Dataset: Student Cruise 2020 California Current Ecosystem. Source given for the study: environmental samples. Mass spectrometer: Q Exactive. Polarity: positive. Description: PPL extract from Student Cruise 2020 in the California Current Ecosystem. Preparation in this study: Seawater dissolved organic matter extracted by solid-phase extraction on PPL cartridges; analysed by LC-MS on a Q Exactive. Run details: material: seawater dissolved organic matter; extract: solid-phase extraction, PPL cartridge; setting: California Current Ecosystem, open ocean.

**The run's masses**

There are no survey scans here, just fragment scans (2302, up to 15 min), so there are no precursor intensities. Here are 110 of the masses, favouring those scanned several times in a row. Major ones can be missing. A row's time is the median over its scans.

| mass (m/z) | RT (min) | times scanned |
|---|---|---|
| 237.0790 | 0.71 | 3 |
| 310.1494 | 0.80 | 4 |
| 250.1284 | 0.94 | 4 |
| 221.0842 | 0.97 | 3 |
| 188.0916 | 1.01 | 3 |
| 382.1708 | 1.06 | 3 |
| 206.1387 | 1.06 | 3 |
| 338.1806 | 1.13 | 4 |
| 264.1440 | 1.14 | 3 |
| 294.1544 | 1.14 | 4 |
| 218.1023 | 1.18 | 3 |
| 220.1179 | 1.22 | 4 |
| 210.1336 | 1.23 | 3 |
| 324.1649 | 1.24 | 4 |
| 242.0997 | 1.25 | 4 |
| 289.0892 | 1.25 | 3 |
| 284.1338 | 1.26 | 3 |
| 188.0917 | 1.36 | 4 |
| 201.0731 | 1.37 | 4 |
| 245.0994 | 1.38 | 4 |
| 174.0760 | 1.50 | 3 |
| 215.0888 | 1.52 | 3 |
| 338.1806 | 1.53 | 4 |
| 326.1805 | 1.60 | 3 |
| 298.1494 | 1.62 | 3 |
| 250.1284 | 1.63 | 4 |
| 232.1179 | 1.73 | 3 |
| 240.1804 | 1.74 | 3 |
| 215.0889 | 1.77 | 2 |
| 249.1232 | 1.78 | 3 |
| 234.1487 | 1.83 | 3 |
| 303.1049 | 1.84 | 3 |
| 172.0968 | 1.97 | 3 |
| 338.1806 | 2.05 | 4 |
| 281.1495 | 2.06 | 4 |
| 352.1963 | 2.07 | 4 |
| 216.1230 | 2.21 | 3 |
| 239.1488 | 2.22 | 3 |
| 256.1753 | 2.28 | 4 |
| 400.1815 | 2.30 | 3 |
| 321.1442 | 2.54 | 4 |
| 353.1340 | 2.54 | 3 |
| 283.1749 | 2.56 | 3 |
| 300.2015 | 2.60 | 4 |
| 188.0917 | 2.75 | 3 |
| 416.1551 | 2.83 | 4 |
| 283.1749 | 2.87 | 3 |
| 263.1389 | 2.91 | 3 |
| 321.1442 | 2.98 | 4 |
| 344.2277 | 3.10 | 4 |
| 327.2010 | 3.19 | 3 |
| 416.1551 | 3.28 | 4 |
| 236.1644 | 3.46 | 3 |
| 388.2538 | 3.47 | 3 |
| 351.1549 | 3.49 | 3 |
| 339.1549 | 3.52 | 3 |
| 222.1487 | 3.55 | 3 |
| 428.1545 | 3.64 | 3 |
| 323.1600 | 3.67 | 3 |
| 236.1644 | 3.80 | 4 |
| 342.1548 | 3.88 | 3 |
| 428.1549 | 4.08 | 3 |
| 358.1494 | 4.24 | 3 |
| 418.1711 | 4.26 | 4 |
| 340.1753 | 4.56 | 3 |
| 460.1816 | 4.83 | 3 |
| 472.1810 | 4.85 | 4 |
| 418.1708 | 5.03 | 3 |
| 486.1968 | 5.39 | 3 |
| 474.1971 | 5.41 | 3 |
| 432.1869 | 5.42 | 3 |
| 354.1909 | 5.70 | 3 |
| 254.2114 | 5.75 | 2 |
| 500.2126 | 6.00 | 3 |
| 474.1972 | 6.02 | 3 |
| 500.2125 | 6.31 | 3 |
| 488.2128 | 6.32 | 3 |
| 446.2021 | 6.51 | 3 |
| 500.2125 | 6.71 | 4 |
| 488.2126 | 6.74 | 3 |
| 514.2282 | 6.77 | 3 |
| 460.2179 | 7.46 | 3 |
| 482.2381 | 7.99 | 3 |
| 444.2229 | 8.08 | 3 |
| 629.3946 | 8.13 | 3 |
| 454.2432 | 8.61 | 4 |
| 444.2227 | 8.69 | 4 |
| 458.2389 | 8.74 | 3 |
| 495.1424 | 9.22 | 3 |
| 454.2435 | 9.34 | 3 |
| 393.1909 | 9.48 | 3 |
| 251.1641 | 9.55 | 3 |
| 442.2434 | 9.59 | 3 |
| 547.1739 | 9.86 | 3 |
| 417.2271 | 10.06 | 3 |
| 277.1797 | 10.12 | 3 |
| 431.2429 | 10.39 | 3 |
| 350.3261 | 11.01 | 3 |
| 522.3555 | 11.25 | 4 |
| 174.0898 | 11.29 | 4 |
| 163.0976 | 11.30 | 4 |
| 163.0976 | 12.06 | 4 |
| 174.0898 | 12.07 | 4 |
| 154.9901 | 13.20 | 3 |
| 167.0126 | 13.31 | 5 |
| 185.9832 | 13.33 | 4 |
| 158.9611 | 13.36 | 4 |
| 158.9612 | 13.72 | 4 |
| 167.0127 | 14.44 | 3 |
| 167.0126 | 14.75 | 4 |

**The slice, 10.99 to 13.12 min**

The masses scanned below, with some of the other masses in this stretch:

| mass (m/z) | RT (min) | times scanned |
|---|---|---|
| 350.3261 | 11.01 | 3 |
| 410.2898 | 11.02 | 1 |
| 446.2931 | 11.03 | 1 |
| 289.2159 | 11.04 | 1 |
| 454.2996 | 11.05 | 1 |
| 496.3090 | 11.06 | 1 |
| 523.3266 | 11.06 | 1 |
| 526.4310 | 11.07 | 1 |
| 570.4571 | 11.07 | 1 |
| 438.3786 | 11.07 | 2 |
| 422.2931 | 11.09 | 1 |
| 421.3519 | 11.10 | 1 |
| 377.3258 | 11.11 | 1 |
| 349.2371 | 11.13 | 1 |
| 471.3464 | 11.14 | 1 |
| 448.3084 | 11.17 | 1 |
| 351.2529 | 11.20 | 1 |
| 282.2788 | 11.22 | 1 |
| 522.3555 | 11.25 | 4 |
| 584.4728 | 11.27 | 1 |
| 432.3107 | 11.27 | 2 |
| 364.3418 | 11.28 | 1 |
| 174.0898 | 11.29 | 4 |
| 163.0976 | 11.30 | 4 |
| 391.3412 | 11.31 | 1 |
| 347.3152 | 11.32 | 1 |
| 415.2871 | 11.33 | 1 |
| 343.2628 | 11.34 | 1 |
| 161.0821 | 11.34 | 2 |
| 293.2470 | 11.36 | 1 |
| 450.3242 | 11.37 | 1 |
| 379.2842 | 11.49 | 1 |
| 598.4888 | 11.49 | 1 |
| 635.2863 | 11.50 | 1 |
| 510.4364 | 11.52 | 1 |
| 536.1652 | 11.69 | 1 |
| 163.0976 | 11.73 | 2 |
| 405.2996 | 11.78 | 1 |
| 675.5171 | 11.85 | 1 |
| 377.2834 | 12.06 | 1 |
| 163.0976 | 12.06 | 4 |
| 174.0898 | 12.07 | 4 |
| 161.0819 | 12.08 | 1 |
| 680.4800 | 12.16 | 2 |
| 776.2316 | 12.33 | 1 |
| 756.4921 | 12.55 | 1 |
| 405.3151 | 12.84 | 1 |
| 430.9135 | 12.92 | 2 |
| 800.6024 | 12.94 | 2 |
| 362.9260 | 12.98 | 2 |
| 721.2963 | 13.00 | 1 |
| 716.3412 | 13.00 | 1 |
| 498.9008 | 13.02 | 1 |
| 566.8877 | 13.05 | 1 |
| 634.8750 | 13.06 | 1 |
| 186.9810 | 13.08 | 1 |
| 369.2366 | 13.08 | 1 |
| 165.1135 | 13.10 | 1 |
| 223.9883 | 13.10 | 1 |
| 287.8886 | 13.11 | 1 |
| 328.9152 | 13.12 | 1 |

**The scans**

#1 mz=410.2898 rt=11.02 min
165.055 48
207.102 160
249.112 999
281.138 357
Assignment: Ranked ion formulas (unconfirmed): C23H40NO5+, score 0.63. Under C23H40NO5+: fragments: 281.138 C15H21O5+, 207.102 C12H15O3+, 165.055 C9H9O3+. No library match.

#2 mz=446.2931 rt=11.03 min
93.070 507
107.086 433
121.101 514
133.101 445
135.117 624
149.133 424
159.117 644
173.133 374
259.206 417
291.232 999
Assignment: Small ions: 173.133 C13H17+, 159.117 C12H15+, 149.133 C11H17+, 135.117 C10H15+, 133.101 C10H13+, 121.101 C9H13+, 107.086 C8H11+, 93.070 C7H9+. Ranked ion formulas (unconfirmed): C26H41ClN3O+, score 0.12. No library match.

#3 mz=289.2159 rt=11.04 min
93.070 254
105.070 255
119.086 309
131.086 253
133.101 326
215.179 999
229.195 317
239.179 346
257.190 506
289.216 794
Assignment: Composition C19H29O2+; not identified further.
Annotated peaks:
m/z 289.216 C19H29O2+ (precursor)
m/z 257.190 C18H25O+
m/z 239.179 C18H23+
m/z 229.195 C17H25+
m/z 215.179 C16H23+
m/z 133.101 C10H13+
m/z 131.086 C10H11+
m/z 119.086 C9H11+
m/z 105.070 C8H9+
m/z 93.070 C7H9+

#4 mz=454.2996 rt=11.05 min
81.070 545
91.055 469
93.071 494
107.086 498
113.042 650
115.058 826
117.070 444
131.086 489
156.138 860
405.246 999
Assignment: Best ion formula, uncertain: C25H44NO4S+.
Annotated peaks:
m/z 156.138 C9H18NO+
m/z 131.086 C10H11+
m/z 117.070 C9H9+
m/z 115.058 C6H11S+
m/z 113.042 C6H9S+
m/z 107.086 C8H11+
m/z 93.071 C7H9+
m/z 91.055 C7H7+
m/z 81.070 C6H9+

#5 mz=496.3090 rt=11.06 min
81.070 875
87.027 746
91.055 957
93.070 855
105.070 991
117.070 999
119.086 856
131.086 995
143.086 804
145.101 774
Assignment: Best ion formula, uncertain: C27H46NO5S+.
Annotated peaks:
m/z 145.101 C11H13+
m/z 143.086 C11H11+
m/z 131.086 C10H11+
m/z 119.086 C9H11+
m/z 117.070 C9H9+
m/z 105.070 C8H9+
m/z 93.070 C7H9+
m/z 91.055 C7H7+
m/z 87.027 C4H7S+
m/z 81.070 C6H9+

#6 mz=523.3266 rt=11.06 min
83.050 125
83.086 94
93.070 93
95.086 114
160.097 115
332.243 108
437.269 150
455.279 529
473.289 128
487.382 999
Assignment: Best ion formula, uncertain: C29H47O8+. A better scan would help confirm this.

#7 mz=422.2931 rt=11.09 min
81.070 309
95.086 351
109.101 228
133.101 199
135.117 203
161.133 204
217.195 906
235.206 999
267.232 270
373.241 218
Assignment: Likely formula C21H40O5S ([M+NH4]+, ion C21H44NO5S+).
Annotated peaks:
m/z 373.241 C20H37O4S+
m/z 267.232 C17H31O2+
m/z 217.195 C16H25+
m/z 161.133 C12H17+
m/z 135.117 C10H15+
m/z 133.101 C10H13+
m/z 109.101 C8H13+
m/z 95.086 C7H11+
m/z 81.070 C6H9+

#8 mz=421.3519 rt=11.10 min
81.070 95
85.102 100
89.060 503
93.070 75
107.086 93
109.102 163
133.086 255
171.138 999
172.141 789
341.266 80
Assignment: Likely formula C23H48O6 ([M+H]+, ion C23H49O6+).
Annotated peaks:
m/z 171.138 C10H19O2+
m/z 109.102 C8H13+
m/z 107.086 C8H11+
m/z 93.070 C7H9+
m/z 85.102 C6H13+
m/z 81.070 C6H9+
Chance of each structure for C23H48O6 [M+H]+:
0.26 2-[2-[2-[2-(2-tridecoxyethoxy)ethoxy]ethoxy]ethoxy]ethanol, CCCCCCCCCCCCCOCCOCCOCCOCCOCCO
0.74 other

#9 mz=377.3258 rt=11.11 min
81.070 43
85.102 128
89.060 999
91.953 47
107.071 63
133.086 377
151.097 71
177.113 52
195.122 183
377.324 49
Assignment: Tentatively 2-[2-[2-(2-tridecoxyethoxy)ethoxy]ethoxy]ethanol, CCCCCCCCCCCCCOCCOCCOCCOCCO or a related isomer (C21H44O5, [M+H]+).
Annotated peaks:
m/z 377.324 C21H45O5+ (precursor)
m/z 151.097 C6H15O4+
m/z 107.071 C4H11O3+
m/z 85.102 C6H13+
m/z 81.070 C6H9+

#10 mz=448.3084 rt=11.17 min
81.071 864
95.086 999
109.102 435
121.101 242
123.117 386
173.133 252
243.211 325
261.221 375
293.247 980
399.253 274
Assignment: Small ions: 173.133 C13H17+, 123.117 C9H15+, 121.101 C9H13+, 109.102 C8H13+, 95.086 C7H11+, 81.071 C6H9+. Ranked ion formulas (unconfirmed): C23H46NO5S+, score 0.34. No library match.

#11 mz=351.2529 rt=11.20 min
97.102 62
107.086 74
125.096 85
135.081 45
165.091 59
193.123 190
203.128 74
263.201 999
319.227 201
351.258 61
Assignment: Composition C21H35O4+; not identified further.
Annotated peaks:
m/z 351.258 C21H35O4+ (precursor)
m/z 319.227 C20H31O3+
m/z 263.201 C17H27O2+
m/z 203.128 C10H19O4+
m/z 193.123 C12H17O2+
m/z 165.091 C10H13O2+
m/z 135.081 C9H11O+
m/z 125.096 C8H13O+
m/z 107.086 C8H11+
m/z 97.102 C7H13+

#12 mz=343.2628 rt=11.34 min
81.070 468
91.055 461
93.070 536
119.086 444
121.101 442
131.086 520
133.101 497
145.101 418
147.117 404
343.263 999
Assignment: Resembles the [M+H]+ spectrum of FA 22:6 (m/z 329.2475); the precursor differs by +CH2. Ion C23H35O2+, neutral C23H34O2. Most simply one more CH2 (methylated form or homolog), position undetermined. Treat the relationship as a lead only.
Annotated peaks:
m/z 343.263 C23H35O2+ (precursor)
m/z 147.117 C11H15+
m/z 145.101 C11H13+
m/z 133.101 C10H13+
m/z 131.086 C10H11+
m/z 121.101 C9H13+
m/z 119.086 C9H11+
m/z 93.070 C7H9+
m/z 91.055 C7H7+
m/z 81.070 C6H9+

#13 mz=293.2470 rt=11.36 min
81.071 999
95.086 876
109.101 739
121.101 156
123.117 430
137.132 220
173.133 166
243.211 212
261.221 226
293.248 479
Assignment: Likely formula C19H32O2 ([M+H]+, ion C19H33O2+).
Annotated peaks:
m/z 293.248 C19H33O2+ (precursor)
m/z 261.221 C18H29O+
m/z 243.211 C18H27+
m/z 137.132 C10H17+
m/z 123.117 C9H15+
m/z 121.101 C9H13+
m/z 109.101 C8H13+
m/z 95.086 C7H11+
m/z 81.071 C6H9+

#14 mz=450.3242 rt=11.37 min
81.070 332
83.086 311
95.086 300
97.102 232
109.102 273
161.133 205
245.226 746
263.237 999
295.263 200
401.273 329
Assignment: Best ion formula, uncertain: C23H48NO5S+.
Annotated peaks:
m/z 401.273 C22H41O4S+
m/z 245.226 C18H29+
m/z 161.133 C12H17+
m/z 109.102 C8H13+
m/z 97.102 C7H13+
m/z 95.086 C7H11+
m/z 83.086 C6H11+
m/z 81.070 C6H9+

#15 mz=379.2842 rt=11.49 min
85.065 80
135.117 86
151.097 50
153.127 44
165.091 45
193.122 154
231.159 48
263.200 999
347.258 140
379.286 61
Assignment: Composition C23H39O4+; not identified further.
Annotated peaks:
m/z 379.286 C23H39O4+ (precursor)
m/z 347.258 C22H35O3+
m/z 263.200 C17H27O2+
m/z 231.159 C12H23O4+
m/z 193.122 C12H17O2+
m/z 165.091 C10H13O2+
m/z 153.127 C10H17O+
m/z 151.097 C6H15O4+
m/z 135.117 C10H15+
m/z 85.065 C5H9O+

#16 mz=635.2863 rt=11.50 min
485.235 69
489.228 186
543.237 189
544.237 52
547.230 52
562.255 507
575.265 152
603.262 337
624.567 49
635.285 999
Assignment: Likely formula C37H38N4O6 ([M+H]+, ion C37H39N4O6+). Class: Tetrapyrroles and derivatives.
Annotated peaks:
m/z 635.285 C37H39N4O6+ (precursor)
m/z 603.262 C36H35N4O5+
m/z 575.265 C35H35N4O4+
m/z 544.237 C35H32N2O4+•
m/z 543.237 C31H33N3O6+•

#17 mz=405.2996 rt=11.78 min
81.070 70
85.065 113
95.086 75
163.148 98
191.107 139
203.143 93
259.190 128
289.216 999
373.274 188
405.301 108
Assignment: Likely formula C25H40O4 ([M+H]+, ion C25H41O4+).
Annotated peaks:
m/z 405.301 C25H41O4+ (precursor)
m/z 373.274 C24H37O3+
m/z 289.216 C19H29O2+
m/z 259.190 C14H27O4+
m/z 203.143 C14H19O+
m/z 191.107 C12H15O2+
m/z 163.148 C12H19+
m/z 95.086 C7H11+
m/z 85.065 C5H9O+
m/z 81.070 C6H9+

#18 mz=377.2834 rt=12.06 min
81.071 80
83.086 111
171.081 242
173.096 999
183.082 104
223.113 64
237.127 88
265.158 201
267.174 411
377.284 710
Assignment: Composition C27H37O+; not identified further.
Annotated peaks:
m/z 377.284 C27H37O+ (precursor)
m/z 223.113 C16H15O+
m/z 183.082 C13H11O+
m/z 173.096 C12H13O+
m/z 171.081 C12H11O+
m/z 83.086 C6H11+
m/z 81.071 C6H9+

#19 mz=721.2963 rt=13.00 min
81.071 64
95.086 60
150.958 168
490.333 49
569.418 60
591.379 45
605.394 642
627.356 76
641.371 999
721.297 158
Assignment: Small ions: 95.086 C7H11+, 81.071 C6H9+. No confident formula. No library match.

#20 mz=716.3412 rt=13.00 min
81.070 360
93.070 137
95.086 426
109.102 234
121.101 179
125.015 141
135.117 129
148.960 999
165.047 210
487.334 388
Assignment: Small ions: 135.117 C10H15+, 121.101 C9H13+, 109.102 C8H13+, 95.086 C7H11+, 93.070 C7H9+, 81.070 C6H9+. No confident formula. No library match.

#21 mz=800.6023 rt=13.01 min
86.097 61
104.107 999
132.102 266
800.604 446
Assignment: Best ion formula, uncertain: C48H82NO8+.
Annotated peaks:
m/z 800.604 C48H82NO8+ (precursor)
m/z 132.102 C6H14NO2+
m/z 104.107 C5H14NO+
m/z 86.097 C5H12N+

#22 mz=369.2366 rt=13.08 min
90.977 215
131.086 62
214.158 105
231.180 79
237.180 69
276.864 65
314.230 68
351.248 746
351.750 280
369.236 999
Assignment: Small ions: 131.086 C10H11+. No confident formula. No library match.

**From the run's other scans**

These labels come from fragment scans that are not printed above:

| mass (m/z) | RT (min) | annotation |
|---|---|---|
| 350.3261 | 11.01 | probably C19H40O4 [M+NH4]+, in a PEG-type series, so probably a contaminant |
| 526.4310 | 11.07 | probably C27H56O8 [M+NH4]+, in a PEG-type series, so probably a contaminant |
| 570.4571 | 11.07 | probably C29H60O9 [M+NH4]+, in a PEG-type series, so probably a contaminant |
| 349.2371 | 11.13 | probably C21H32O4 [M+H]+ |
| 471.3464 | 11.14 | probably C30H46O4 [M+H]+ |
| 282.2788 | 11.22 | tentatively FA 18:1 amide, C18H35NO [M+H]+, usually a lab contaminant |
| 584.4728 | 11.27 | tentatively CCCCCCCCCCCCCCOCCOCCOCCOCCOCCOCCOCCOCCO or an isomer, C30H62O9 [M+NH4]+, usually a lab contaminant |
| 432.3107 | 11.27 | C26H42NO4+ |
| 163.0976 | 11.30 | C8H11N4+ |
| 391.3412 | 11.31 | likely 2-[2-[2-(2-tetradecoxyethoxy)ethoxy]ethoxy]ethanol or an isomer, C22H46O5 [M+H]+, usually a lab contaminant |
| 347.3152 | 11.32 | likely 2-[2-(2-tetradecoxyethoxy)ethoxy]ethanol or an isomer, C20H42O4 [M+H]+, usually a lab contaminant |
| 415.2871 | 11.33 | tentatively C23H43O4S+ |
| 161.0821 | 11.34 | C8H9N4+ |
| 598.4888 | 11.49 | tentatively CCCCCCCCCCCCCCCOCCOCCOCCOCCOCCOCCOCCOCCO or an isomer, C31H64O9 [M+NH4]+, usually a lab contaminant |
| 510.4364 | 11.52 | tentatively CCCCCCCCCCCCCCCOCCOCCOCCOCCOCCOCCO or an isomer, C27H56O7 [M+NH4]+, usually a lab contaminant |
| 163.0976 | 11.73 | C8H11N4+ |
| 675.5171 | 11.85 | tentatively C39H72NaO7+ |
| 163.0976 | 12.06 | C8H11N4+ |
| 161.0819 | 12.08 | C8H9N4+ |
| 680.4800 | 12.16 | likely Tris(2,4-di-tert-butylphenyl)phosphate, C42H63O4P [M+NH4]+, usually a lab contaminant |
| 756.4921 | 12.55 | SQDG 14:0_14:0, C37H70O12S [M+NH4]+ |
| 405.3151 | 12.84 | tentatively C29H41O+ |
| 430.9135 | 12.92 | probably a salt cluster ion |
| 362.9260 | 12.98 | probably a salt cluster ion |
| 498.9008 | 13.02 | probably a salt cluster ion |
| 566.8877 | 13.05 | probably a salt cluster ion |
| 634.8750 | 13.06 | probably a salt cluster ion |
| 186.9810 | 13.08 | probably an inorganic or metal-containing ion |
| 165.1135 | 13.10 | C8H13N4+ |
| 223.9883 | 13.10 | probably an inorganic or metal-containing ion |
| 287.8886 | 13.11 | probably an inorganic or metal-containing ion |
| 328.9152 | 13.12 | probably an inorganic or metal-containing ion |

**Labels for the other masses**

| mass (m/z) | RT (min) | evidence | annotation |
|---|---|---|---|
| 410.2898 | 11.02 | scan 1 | not assigned |
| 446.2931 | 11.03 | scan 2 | not assigned |
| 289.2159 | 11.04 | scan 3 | C19H29O2+ |
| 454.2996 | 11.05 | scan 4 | tentatively C25H44NO4S+ |
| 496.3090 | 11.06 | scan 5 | tentatively C27H46NO5S+ |
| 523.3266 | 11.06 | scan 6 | tentatively C29H47O8+ |
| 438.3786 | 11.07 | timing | probably [M+NH4]+ of the molecule that gives 421.3519 (C23H48O6) |
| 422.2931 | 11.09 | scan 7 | probably C21H40O5S [M+NH4]+ |
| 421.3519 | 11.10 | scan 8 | probably C23H48O6 [M+H]+ |
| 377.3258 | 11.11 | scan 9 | tentatively 2-[2-[2-(2-tridecoxyethoxy)ethoxy]ethoxy]ethanol or an isomer, C21H44O5 [M+H]+, usually a lab contaminant |
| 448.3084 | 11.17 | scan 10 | not assigned |
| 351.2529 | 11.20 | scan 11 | C21H35O4+ |
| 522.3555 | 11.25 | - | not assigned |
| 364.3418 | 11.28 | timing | probably [M+NH4]+ of the molecule that gives 347.3152 (likely 2-[2-(2-tetradecoxyethoxy)ethoxy]ethanol or an isomer), usually a lab contaminant |
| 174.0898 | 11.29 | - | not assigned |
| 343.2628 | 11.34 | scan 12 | probably C23H34O2 [M+H]+ |
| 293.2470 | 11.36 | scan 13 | probably C19H32O2 [M+H]+ |
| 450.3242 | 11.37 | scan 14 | tentatively C23H48NO5S+ |
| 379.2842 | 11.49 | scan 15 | C23H39O4+ |
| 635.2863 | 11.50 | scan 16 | probably C37H38N4O6 [M+H]+ |
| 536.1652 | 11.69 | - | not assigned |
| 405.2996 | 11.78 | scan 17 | probably C25H40O4 [M+H]+ |
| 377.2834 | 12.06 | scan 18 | C27H37O+ |
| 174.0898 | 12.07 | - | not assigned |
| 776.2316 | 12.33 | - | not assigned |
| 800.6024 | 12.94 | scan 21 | tentatively C48H82NO8+ |
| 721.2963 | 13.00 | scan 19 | not assigned |
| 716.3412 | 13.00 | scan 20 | not assigned |
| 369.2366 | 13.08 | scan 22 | not assigned |

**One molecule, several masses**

- At 11.10 min, 2 masses probably come from one molecule, C23H48O6: 421.3519 [M+H]+ and 438.3786 [M+NH4]+.
- At 11.32 min, 2 masses probably come from one molecule, likely 2-[2-(2-tetradecoxyethoxy)ethoxy]ethanol or an isomer (C20H42O4), usually a lab contaminant: 347.3152 [M+H]+ and 364.3418 [M+NH4]+.